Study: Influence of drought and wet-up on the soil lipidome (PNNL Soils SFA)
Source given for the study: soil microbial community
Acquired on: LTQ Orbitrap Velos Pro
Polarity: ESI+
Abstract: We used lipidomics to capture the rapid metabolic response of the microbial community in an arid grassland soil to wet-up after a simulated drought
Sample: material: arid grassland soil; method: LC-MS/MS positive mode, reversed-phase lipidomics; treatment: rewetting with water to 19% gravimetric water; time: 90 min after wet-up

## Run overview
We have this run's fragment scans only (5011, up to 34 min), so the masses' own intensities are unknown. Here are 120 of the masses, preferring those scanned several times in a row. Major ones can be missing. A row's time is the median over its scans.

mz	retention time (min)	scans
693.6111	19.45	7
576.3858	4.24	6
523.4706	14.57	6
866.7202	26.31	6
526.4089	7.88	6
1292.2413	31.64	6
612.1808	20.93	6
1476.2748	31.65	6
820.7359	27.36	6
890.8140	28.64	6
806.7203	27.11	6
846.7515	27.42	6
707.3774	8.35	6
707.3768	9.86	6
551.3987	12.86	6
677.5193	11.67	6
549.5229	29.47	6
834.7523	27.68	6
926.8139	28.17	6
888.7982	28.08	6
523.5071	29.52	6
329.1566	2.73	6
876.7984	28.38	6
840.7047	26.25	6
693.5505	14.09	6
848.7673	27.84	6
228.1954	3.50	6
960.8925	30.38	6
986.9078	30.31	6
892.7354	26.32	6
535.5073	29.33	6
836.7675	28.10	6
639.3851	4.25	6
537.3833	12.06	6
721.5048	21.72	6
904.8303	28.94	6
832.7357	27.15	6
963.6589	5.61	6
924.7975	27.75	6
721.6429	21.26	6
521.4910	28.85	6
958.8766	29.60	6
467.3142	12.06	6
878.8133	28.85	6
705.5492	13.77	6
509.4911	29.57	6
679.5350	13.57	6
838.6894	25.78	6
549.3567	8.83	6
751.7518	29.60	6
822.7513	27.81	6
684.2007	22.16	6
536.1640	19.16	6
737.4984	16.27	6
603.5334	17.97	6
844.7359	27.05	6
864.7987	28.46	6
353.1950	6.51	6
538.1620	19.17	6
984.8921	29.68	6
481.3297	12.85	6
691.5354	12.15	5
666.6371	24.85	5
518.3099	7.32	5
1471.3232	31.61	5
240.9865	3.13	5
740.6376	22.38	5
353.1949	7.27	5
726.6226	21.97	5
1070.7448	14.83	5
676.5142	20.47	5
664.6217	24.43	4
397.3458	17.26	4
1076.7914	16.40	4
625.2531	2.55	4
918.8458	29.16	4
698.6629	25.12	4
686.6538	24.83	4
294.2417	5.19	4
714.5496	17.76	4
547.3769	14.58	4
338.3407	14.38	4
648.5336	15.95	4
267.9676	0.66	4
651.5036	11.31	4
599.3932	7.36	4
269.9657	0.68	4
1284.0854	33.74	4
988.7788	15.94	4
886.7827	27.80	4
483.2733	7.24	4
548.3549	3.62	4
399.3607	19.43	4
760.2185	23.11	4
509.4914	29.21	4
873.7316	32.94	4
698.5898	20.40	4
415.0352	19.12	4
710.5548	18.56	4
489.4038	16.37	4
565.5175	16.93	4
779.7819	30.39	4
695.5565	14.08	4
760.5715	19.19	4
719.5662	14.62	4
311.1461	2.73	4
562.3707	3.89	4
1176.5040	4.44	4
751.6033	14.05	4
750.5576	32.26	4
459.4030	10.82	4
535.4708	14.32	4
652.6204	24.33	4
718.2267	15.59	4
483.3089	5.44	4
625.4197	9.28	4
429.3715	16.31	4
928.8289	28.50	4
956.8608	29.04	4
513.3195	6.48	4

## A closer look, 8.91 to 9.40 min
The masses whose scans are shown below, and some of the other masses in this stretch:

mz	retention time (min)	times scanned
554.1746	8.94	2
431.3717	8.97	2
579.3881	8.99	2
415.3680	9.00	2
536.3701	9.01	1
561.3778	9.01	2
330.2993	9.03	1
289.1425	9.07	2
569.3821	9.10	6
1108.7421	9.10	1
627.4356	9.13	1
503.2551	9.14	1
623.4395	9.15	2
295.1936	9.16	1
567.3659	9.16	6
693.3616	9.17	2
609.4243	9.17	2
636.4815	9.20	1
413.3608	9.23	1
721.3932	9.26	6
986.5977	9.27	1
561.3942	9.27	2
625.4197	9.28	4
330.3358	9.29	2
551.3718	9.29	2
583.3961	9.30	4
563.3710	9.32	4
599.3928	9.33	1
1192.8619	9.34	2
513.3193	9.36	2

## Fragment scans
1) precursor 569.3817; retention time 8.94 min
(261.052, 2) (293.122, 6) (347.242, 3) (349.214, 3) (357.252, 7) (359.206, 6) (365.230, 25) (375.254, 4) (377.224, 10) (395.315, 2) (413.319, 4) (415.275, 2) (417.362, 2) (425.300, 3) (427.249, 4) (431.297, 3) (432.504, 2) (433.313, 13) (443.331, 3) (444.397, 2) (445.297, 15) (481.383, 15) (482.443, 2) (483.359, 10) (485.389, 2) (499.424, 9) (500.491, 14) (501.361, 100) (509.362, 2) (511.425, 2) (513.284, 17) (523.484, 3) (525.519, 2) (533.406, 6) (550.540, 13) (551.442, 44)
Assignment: Ion formula C35H53O6+; adduct and structure open. This scan alone may not settle the call.

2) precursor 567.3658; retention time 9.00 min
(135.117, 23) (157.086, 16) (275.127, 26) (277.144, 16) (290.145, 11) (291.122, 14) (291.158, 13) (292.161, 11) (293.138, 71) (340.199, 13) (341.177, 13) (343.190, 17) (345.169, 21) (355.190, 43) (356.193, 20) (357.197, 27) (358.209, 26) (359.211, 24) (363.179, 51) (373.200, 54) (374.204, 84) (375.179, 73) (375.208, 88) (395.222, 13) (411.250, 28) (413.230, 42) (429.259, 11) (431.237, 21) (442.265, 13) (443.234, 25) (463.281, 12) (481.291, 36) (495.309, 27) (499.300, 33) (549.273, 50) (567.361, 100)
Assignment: By mass alone: 157.086 C8H13O3+, 135.117 C10H15+. No formula scored well. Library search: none.

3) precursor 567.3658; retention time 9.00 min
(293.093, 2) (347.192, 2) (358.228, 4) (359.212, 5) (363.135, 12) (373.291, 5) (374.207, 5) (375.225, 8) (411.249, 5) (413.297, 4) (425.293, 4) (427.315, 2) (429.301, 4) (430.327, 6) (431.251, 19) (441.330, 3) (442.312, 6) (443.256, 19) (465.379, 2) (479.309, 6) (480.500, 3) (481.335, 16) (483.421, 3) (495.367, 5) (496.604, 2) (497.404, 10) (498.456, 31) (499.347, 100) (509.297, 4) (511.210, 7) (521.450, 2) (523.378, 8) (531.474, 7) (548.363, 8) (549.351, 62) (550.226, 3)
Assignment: Tentative composition C35H51O6+. This scan alone may not settle the call. Some main peaks are unassigned, so the spectrum may be mixed.

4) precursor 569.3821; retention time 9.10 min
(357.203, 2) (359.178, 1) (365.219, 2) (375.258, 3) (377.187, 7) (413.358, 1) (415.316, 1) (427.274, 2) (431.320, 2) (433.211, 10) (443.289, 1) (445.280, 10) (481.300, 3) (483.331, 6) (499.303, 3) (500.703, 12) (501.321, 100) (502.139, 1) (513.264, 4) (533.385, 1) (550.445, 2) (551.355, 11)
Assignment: Neutral losses: C5H8 to 501.321. Tentative composition C35H53O6+. (p = 0.59)

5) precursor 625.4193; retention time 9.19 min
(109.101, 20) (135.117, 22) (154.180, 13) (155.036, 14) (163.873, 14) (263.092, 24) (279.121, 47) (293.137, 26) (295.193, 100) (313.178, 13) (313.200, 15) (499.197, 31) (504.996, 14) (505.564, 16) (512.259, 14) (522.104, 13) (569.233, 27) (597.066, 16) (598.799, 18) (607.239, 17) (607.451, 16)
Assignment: By mass alone: 135.117 C10H15+, 109.101 C8H13+. No formula scored well. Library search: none.

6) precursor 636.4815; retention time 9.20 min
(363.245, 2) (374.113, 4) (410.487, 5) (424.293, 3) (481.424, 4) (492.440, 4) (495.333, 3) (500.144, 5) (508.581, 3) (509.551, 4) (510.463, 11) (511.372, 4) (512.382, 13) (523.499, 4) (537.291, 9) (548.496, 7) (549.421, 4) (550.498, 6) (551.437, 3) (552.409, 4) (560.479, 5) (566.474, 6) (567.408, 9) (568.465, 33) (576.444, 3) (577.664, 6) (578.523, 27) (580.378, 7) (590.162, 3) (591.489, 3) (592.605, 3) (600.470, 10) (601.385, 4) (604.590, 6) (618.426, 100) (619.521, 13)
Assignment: Tentative composition C37H66NO7+.

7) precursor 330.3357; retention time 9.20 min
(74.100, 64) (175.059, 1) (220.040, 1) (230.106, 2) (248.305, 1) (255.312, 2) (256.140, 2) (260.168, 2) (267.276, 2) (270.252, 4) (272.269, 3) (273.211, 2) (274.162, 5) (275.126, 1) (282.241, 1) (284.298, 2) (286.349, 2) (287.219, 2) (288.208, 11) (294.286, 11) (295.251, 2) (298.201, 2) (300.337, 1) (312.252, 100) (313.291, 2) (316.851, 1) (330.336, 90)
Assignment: Tentative composition C20H44NO2+. Some main peaks are unassigned, so the spectrum may be mixed.

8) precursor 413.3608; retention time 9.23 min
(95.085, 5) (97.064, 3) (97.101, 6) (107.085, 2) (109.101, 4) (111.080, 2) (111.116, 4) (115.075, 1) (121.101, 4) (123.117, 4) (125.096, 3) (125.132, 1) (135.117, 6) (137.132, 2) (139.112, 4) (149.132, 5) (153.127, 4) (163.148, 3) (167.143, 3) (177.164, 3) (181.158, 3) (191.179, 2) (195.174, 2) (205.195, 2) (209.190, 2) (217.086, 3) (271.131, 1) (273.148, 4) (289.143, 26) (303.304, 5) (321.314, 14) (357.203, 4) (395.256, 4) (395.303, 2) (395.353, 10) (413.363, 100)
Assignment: Ion formula C25H49O4+; adduct and structure open. (p = 0.99)

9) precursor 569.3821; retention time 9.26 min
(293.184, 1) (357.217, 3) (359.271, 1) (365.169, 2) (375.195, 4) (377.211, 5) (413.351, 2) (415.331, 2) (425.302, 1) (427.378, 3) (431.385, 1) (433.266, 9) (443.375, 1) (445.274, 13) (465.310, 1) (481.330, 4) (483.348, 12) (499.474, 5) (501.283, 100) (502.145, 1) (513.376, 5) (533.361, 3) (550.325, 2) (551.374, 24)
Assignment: Ion formula C35H53O6+; adduct and structure open. This scan alone may not settle the call. Some main peaks are unassigned, so the spectrum may be mixed.

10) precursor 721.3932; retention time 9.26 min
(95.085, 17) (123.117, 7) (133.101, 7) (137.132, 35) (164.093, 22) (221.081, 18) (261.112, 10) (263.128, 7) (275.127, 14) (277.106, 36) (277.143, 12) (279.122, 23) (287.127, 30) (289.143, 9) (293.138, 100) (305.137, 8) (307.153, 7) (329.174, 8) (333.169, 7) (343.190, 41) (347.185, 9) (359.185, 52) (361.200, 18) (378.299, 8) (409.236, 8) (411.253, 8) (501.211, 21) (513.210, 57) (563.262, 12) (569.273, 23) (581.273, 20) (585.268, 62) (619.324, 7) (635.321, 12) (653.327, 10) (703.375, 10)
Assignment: By mass alone: 137.132 C10H17+, 133.101 C10H13+, 123.117 C9H15+, 95.085 C7H11+. Tentative formulas, best first: C42H57O10+, score 0.70. Top candidate: [M+H]+ of C42H56O10. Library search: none.

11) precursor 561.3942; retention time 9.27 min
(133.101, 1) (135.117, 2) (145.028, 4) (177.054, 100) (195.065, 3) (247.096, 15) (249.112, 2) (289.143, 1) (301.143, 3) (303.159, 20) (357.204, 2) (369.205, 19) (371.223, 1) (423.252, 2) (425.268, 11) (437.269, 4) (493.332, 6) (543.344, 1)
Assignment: Tentative formulas, best first: C37H53O4+, score 0.17. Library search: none.

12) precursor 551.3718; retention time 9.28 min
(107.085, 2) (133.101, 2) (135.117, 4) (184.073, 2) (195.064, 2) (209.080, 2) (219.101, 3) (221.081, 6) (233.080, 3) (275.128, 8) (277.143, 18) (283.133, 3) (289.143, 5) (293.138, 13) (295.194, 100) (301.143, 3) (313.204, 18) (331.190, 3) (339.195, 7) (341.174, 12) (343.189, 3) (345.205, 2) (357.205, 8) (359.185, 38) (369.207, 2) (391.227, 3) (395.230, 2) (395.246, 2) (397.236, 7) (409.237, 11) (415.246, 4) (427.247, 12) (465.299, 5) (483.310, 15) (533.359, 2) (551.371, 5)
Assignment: Neutral losses: C5H8 to 483.310. Tentative composition C35H51O5+. (p = 0.50).
Candidates for C35H50O5 [M+H]+, with the chance of each: CC(C)=CCCC(C)=CCC12CC3C(C4OC4(C)C)C(CC=C(C)C)(C1=O)C(=O)C(C(=O)C(C)C)(C2=O)C3(C)C (28%) | not listed (72%)

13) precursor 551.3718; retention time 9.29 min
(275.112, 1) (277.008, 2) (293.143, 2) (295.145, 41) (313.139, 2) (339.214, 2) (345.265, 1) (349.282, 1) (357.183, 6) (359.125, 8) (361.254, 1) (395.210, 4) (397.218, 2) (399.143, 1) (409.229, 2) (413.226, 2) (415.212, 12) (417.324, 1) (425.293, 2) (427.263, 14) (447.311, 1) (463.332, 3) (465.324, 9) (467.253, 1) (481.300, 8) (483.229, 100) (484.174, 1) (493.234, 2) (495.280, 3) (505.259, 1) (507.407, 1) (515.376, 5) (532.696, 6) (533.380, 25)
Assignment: Tentative composition C35H51O5+. This scan alone may not settle the call. Some main peaks are unassigned, so the spectrum may be mixed.

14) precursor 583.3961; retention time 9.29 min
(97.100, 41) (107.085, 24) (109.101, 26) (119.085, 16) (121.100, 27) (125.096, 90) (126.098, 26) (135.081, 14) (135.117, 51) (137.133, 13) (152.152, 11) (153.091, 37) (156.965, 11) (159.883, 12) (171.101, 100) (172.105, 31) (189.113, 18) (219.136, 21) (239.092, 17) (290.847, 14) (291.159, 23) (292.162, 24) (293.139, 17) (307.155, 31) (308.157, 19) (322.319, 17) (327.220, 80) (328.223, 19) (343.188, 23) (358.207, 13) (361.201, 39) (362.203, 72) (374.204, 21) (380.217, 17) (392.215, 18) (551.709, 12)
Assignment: Tentative composition C36H55O6+. This scan alone may not settle the call. (p = 0.71)

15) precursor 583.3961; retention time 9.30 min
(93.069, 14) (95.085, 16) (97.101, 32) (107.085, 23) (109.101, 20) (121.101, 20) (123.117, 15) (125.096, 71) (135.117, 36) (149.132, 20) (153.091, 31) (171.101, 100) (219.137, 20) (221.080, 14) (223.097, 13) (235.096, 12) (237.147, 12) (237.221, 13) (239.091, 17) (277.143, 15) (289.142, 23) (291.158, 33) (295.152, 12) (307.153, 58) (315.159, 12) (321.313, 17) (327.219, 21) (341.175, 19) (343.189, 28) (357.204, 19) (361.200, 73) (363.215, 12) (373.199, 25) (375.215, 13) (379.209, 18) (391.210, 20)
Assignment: Tentative composition C36H55O6+. (p = 0.50)

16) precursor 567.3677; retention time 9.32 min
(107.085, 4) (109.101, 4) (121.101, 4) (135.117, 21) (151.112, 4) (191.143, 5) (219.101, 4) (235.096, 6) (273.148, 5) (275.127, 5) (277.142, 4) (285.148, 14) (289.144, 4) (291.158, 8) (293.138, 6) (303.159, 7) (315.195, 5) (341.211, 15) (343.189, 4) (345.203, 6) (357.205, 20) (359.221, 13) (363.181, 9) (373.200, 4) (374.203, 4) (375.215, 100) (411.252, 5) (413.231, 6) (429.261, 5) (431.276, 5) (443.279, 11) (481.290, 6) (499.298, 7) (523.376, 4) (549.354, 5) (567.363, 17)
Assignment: Fragments: 375.215 C22H31O5+, 359.221 C22H31O4+, 357.205 C22H29O4+, 341.211 C22H29O3+, 285.148 C18H21O3+, 135.117 C10H15+. Tentative composition C35H51O6+. (p = 0.78)

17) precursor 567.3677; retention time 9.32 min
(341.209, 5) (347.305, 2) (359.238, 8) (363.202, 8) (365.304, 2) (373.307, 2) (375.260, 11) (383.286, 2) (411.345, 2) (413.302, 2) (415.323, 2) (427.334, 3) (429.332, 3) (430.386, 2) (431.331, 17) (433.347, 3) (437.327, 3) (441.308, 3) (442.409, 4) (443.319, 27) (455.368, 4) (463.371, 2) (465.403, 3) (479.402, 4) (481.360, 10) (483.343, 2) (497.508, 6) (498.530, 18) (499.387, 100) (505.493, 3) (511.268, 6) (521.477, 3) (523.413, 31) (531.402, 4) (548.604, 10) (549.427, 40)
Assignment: Tentative composition C35H51O6+. This scan alone may not settle the call. Some main peaks are unassigned, so the spectrum may be mixed.

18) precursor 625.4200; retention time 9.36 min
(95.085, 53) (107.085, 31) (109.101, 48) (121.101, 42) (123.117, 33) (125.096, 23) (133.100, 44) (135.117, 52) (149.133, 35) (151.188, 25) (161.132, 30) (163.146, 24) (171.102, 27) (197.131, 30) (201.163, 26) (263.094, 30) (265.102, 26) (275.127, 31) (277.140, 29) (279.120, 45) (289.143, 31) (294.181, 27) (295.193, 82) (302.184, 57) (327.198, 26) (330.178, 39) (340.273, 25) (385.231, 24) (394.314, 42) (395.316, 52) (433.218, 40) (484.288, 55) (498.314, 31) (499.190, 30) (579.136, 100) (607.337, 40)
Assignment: By mass alone: 135.117 C10H15+, 133.100 C10H13+, 121.101 C9H13+, 109.101 C8H13+, 95.085 C7H11+. No formula scored well. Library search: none.

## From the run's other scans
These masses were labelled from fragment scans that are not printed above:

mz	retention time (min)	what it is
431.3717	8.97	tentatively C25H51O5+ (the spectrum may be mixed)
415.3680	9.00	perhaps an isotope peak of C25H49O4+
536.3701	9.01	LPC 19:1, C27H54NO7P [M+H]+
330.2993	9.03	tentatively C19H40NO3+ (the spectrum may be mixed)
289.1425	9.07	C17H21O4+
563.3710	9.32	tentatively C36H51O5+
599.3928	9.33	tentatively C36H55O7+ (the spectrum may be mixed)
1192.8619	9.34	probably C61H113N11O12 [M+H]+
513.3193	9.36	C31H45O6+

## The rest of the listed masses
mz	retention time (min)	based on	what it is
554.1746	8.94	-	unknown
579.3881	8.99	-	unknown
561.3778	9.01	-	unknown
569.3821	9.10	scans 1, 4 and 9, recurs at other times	probably C35H53O6+ (perhaps background, or a peak's tail)
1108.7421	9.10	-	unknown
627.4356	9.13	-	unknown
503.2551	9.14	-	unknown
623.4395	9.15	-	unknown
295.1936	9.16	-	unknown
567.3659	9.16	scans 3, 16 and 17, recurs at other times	tentatively C35H51O6+ (the spectrum may be mixed) (perhaps background, or a peak's tail)
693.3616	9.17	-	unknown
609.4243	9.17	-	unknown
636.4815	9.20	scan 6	tentatively C37H66NO7+
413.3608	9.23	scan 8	C25H49O4+
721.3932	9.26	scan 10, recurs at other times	unknown (perhaps background, or a peak's tail)
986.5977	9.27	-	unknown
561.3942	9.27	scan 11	unknown
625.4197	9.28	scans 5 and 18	unknown
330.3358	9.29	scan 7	tentatively C20H44NO2+ (the spectrum may be mixed)
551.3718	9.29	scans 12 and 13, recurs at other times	tentatively C35H51O5+ (perhaps background, or a peak's tail)
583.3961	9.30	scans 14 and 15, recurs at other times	tentatively C36H55O6+ (perhaps background, or a peak's tail)